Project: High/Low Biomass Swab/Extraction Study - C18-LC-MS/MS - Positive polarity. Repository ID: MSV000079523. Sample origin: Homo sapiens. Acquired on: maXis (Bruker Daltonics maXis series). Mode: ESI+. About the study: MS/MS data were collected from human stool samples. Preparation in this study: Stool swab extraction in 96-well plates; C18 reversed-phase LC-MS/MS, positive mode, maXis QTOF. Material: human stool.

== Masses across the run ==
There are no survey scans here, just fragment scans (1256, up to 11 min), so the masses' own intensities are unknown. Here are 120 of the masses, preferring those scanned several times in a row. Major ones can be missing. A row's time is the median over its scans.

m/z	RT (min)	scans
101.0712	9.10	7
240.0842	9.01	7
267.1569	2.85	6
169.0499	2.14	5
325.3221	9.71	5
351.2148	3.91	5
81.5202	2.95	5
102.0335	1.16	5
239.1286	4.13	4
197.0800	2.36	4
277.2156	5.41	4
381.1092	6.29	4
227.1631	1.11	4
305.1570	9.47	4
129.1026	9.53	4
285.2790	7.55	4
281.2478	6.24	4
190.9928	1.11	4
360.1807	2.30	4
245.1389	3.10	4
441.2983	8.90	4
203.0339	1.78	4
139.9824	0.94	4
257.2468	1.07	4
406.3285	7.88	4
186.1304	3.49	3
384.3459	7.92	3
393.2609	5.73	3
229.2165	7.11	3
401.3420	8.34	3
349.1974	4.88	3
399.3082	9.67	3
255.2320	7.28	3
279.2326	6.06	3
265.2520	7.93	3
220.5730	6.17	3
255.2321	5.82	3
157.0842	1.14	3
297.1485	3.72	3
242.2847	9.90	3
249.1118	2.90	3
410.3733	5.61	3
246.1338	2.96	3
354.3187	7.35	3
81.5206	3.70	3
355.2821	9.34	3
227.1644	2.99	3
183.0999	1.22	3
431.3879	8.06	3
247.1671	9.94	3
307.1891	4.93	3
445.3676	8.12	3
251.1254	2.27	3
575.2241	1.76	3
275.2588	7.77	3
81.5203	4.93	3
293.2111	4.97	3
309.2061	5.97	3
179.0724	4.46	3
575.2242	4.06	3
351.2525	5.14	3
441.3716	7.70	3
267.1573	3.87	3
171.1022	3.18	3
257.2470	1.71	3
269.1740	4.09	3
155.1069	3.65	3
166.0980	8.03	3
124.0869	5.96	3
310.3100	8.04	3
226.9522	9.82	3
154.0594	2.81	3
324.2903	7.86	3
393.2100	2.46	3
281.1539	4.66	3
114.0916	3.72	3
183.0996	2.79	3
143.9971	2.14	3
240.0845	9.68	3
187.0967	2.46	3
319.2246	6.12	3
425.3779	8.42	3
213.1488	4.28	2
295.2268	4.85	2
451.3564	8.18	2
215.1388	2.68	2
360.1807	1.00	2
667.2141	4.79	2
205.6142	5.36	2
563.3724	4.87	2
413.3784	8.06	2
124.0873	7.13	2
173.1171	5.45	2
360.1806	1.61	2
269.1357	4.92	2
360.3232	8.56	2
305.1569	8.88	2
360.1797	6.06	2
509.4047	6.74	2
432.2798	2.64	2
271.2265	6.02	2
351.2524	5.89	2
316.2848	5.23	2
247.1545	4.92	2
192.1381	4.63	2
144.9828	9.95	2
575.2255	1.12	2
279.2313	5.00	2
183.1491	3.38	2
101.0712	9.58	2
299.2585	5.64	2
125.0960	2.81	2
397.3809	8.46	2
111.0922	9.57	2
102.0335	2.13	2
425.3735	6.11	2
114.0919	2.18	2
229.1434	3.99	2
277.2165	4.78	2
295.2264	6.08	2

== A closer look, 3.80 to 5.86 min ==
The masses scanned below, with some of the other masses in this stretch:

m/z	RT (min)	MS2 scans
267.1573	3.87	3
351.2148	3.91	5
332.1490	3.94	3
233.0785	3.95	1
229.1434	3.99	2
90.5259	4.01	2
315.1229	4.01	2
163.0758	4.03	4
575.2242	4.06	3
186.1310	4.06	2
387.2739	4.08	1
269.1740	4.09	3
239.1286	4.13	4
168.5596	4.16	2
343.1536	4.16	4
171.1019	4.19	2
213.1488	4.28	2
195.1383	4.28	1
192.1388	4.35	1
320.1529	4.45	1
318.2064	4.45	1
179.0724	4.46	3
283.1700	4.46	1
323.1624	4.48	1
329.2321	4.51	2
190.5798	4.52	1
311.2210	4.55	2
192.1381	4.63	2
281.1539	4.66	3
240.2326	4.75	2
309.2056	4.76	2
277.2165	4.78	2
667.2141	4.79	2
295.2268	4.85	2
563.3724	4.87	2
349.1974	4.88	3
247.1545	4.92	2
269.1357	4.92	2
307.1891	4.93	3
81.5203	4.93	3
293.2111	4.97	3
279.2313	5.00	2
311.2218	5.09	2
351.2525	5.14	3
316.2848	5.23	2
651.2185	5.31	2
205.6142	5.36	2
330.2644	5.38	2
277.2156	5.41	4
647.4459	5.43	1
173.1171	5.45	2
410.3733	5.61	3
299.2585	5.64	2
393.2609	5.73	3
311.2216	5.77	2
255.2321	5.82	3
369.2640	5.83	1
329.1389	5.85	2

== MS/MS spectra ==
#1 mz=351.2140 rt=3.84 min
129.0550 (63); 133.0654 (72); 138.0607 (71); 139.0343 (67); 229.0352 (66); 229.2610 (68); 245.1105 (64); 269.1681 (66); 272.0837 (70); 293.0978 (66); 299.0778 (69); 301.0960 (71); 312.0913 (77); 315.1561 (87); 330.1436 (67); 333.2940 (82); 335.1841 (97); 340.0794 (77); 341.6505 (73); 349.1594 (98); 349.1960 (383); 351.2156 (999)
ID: Ion formula probably C18H32NaO5+. This ion alone may not settle the call.

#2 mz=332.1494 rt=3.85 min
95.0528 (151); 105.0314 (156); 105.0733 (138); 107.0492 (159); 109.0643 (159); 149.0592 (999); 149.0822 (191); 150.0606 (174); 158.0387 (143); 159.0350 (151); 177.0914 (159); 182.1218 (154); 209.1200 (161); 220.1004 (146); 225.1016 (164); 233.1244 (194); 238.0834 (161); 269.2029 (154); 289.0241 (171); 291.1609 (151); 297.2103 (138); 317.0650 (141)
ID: Ion formula probably C18H22NO5+. Some main peaks are unassigned, so the spectrum may be mixed.

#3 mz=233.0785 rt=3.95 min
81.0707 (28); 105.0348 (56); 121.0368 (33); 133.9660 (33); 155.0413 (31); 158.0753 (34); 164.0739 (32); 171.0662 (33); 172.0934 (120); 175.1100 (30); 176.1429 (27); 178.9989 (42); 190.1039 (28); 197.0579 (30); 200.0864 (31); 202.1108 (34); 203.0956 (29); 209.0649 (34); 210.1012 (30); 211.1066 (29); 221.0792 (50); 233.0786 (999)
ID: Ion formula probably C11H14NaO4+. This ion alone may not settle the call.

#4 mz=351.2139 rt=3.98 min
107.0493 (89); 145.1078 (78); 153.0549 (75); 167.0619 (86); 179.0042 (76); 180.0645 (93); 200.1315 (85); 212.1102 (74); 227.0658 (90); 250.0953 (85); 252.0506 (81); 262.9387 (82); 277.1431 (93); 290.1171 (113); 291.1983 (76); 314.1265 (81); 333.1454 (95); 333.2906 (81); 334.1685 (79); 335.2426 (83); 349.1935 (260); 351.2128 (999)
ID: Ion formula probably C18H32NaO5+. This ion alone may not settle the call.

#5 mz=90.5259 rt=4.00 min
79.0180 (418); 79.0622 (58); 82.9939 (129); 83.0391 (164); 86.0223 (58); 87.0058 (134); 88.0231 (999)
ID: No annotation.

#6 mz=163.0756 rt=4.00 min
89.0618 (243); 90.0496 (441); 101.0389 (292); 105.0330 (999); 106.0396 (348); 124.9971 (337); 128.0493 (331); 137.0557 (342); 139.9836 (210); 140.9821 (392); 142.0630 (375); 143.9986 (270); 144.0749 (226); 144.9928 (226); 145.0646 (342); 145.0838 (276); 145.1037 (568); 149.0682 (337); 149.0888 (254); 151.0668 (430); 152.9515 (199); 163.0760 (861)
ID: Ion C10H11O2+, likely [M+H]+ of C10H10O2; structure open. Some main peaks are unassigned, so the spectrum may be mixed.

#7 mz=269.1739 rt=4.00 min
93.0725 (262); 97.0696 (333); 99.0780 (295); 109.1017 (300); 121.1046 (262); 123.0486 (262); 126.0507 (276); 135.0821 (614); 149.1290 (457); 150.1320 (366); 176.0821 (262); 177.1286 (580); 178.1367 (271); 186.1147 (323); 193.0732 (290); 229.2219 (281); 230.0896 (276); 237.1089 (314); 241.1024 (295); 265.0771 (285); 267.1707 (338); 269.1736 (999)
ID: The ion is C15H25O4+. This scan alone may not settle the call. Some main peaks are unassigned, so the spectrum may be mixed.

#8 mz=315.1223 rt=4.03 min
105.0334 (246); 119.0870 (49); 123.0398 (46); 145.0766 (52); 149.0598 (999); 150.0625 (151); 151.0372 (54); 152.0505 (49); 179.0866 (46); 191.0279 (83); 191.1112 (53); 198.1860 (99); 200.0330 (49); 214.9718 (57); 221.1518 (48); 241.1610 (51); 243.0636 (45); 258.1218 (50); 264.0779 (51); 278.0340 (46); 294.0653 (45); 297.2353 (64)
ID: [M+H]+ of C18H18O5; a weak lead is Diethylene glycol dibenzoate, O=C(OCCOCCOC(=O)c1ccccc1)c1ccccc1 or something close to it. Estimated probability 0.64.
Fragment ions:
243.0636 C14H11O4+ loss of C4H8O
179.0866 C14H11+
149.0598 C9H9O2+
119.0870 C9H11+
105.0334 C7H5O+
Structure candidates for C18H18O5 [M+H]+, most likely first:
43% Diethylene glycol dibenzoate, O=C(OCCOCCOC(=O)c1ccccc1)c1ccccc1
57% not listed

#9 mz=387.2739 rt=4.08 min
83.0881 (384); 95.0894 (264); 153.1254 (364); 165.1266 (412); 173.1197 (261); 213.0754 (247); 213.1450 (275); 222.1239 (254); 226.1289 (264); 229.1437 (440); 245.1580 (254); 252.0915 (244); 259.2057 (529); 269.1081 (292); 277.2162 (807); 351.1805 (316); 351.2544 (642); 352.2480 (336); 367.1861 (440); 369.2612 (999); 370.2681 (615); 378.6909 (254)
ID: Mass differences fit H2O to 369.2612, 2 H2O to 351.2544.

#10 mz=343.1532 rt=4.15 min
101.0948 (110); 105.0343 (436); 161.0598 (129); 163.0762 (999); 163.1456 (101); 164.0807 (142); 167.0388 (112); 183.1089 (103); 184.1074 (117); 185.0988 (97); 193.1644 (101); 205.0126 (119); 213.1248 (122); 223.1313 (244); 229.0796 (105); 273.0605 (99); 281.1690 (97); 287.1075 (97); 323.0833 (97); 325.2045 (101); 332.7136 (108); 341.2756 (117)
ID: Likely Di(propylene glycol) dibenzoate, CC(COCC(C)OC(=O)c1ccccc1)OC(=O)c1ccccc1 or a close isomer (C20H22O5, [M+H]+). Estimated probability 0.74.
Fragment ions:
223.1313 C13H19O3+
163.0762 C10H11O2+
161.0598 C10H9O2+
105.0343 C7H5O+
101.0948 C6H13O+
Structure candidates for C20H22O5 [M+H]+, most likely first:
43% Di(propylene glycol) dibenzoate, CC(COCC(C)OC(=O)c1ccccc1)OC(=O)c1ccccc1
7% 3-(3-benzoyloxypropoxy)propyl benzoate, O=C(OCCCOCCCOC(=O)c1ccccc1)c1ccccc1
6% 2-(2-benzoyloxypropoxy)propyl benzoate, CC(COC(=O)c1ccccc1)OCC(C)OC(=O)c1ccccc1
44% not listed

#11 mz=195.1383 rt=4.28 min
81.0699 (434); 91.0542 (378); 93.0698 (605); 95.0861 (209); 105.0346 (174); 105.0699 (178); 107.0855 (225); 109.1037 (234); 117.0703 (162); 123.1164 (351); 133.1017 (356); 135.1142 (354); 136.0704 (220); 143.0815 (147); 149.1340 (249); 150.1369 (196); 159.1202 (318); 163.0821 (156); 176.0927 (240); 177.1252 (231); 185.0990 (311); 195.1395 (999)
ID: The ion is C12H19O2+. Estimated probability 1.00.
Fragment ions:
195.1395 precursor
149.1340 C11H17+ loss of CH2O2
133.1017 C10H13+ loss of C2H6O2
123.1164 C9H15+ loss of C3H4O2
117.0703 C9H9+
107.0855 C8H11+ loss of C4H8O2
105.0699 C8H9+ loss of C4H10O2
105.0346 C7H5O+
95.0861 C7H11+
93.0698 C7H9+
91.0542 C7H7+
81.0699 C6H9+

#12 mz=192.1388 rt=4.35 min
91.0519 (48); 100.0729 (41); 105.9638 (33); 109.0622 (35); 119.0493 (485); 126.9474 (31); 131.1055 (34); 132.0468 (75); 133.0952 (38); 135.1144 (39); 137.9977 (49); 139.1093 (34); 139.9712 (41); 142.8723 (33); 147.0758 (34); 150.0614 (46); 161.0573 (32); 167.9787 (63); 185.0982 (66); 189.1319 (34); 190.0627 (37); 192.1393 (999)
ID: The ion is C12H18NO+. Estimated probability 0.99.
Fragment ions:
192.1393 precursor
119.0493 C8H7O+ loss of C4H11N

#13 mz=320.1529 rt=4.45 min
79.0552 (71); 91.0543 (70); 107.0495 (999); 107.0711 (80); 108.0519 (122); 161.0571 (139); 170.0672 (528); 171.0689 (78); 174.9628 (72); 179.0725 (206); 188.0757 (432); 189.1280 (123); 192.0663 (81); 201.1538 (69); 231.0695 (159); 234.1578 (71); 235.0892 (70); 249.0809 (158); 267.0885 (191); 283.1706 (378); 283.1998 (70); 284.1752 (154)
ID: Low-mass fragments fit 91.0543 C7H7+, 79.0552 C6H7+.

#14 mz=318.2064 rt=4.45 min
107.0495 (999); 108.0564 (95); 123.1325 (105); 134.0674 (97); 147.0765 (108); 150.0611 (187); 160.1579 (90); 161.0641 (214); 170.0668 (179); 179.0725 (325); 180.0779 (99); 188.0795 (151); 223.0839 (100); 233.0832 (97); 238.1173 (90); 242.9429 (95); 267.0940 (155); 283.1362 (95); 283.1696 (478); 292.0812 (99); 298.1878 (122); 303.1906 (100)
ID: Ion formula probably C19H28NO3+. Some main peaks are unassigned, so the spectrum may be mixed.

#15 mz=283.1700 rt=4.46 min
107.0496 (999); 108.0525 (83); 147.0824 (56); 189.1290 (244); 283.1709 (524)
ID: The ion is C19H23O2+. Estimated probability 1.00.
Fragment ions:
283.1709 precursor
189.1290 C13H17O+ loss of C6H6O
107.0496 C7H7O+

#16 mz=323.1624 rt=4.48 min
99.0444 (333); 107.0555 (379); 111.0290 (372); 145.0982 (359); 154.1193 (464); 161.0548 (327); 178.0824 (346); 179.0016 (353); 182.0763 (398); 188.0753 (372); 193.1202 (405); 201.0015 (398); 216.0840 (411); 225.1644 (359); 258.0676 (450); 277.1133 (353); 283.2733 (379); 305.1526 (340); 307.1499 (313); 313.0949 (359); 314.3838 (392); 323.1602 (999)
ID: Ion formula probably C19H24NaO3+. This ion alone may not settle the call. Some main peaks are unassigned, so the spectrum may be mixed.

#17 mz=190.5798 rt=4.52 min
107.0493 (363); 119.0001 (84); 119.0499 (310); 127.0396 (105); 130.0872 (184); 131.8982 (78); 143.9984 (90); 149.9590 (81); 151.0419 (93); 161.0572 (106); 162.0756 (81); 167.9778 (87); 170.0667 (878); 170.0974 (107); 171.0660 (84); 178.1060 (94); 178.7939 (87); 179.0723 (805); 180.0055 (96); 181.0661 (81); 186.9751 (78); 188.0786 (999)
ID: No confident match or formula.

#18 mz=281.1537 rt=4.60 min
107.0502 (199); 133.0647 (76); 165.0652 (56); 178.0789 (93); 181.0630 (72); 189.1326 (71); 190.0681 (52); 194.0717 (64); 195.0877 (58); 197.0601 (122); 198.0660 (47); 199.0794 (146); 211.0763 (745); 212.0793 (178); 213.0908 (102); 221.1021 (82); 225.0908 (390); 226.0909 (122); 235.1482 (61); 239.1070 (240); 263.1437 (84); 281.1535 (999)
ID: The ion is C19H21O2+. Estimated probability 0.96.
Fragment ions:
281.1535 precursor
263.1437 C19H19O+ loss of H2O
239.1070 C16H15O2+ loss of C3H6
235.1482 C18H19+ loss of CH2O2
225.0908 C15H13O2+ loss of C4H8
213.0908 C14H13O2+ loss of C5H8
211.0763 C14H11O2+ loss of C5H10
197.0601 C13H9O2+ loss of C6H12
133.0647 C9H9O+
107.0502 C7H7O+
Structure candidates for C19H20O2 [M+H]+, most likely first:
28% 4-O-Methylhonokiol, C=CCc1ccc(O)c(-c2ccc(OC)c(CC=C)c2)c1
5% [1,1'-Biphenyl]-4-ol, 2'-methoxy-3,5'-di-2-propenyl-, C=CCc1ccc(OC)c(-c2ccc(O)c(CC=C)c2)c1
3% 2-(2-methoxy-5-prop-2-enylphenyl)-4-prop-2-enylphenol, C=CCc1ccc(O)c(-c2cc(CC=C)ccc2OC)c1
64% not listed

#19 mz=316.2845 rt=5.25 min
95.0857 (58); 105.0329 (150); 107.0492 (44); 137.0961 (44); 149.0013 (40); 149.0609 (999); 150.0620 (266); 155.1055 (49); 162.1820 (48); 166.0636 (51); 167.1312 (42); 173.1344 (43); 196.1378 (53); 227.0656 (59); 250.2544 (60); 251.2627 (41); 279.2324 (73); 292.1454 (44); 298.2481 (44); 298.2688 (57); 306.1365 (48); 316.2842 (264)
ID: Ion formula probably C18H38NO3+. This scan alone may not settle the call.

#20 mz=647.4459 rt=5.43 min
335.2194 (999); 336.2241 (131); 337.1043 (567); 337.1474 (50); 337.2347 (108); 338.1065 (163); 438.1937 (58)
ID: The ion is C36H64NaO8+. Estimated probability 0.98.

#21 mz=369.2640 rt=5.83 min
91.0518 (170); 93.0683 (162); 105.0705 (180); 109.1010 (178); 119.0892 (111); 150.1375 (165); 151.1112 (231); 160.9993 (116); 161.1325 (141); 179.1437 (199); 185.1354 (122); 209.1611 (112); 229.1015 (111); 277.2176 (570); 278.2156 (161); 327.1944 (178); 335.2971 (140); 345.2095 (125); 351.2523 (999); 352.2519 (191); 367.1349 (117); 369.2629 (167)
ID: Ion formula probably C21H37O5+. Estimated probability 0.83.
Fragment ions:
369.2629 precursor
351.2523 C21H35O4+ loss of H2O
277.2176 C18H29O2+ loss of C3H8O3
179.1437 C12H19O+
161.1325 C12H17+
151.1112 C10H15O+
109.1010 C8H13+
105.0705 C8H9+

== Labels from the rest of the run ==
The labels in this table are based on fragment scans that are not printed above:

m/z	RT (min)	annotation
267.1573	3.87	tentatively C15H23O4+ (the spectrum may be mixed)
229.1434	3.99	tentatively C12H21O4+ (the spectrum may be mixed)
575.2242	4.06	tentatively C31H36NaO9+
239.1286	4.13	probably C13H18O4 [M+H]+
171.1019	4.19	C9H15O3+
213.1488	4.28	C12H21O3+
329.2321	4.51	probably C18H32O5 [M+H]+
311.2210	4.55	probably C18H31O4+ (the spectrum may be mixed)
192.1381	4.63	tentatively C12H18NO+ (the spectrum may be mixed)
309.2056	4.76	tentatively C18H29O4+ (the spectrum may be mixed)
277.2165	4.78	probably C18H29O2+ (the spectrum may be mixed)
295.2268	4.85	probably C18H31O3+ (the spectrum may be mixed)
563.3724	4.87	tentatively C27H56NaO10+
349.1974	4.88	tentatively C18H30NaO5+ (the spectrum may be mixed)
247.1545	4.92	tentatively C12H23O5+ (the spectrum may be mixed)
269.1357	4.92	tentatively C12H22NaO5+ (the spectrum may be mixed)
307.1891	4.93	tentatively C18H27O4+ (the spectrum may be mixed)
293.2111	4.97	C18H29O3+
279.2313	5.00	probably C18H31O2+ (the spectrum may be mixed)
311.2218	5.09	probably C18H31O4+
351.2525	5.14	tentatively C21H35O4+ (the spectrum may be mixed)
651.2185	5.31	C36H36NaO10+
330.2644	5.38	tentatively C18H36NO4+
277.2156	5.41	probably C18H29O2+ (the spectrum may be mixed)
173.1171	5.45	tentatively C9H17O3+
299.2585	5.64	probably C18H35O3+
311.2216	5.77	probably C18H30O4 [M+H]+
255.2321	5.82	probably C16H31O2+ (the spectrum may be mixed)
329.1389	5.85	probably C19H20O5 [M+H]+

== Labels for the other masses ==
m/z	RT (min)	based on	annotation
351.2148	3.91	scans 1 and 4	tentatively C18H32NaO5+
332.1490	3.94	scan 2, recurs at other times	tentatively C18H22NO5+ (the spectrum may be mixed) (perhaps background, or a peak's tail)
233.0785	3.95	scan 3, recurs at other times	tentatively C11H14NaO4+ (perhaps background, or a peak's tail)
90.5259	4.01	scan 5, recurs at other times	unknown (perhaps background, or a peak's tail)
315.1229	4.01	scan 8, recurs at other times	tentatively Diethylene glycol dibenzoate or an isomer, C18H18O5 [M+H]+, usually a lab contaminant (perhaps background, or a peak's tail)
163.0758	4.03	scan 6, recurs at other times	probably C10H10O2 [M+H]+ (the spectrum may be mixed) (perhaps background, or a peak's tail)
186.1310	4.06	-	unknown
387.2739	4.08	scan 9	unknown
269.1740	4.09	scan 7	probably C15H25O4+ (the spectrum may be mixed)
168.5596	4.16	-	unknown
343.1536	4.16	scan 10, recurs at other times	likely Di(propylene glycol) dibenzoate or an isomer, C20H22O5 [M+H]+, usually a lab contaminant (perhaps background, or a peak's tail)
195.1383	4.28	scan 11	C12H19O2+
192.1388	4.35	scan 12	C12H18NO+
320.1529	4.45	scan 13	unknown
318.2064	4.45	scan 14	tentatively C19H28NO3+ (the spectrum may be mixed)
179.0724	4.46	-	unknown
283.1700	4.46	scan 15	C19H23O2+
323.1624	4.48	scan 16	tentatively C19H24NaO3+ (the spectrum may be mixed)
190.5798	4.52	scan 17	unknown
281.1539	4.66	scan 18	C19H21O2+
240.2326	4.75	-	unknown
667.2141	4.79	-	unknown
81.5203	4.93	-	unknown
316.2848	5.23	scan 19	tentatively C18H38NO3+
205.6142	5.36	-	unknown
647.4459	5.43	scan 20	C36H64NaO8+
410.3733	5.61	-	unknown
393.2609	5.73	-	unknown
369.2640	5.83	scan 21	tentatively C21H37O5+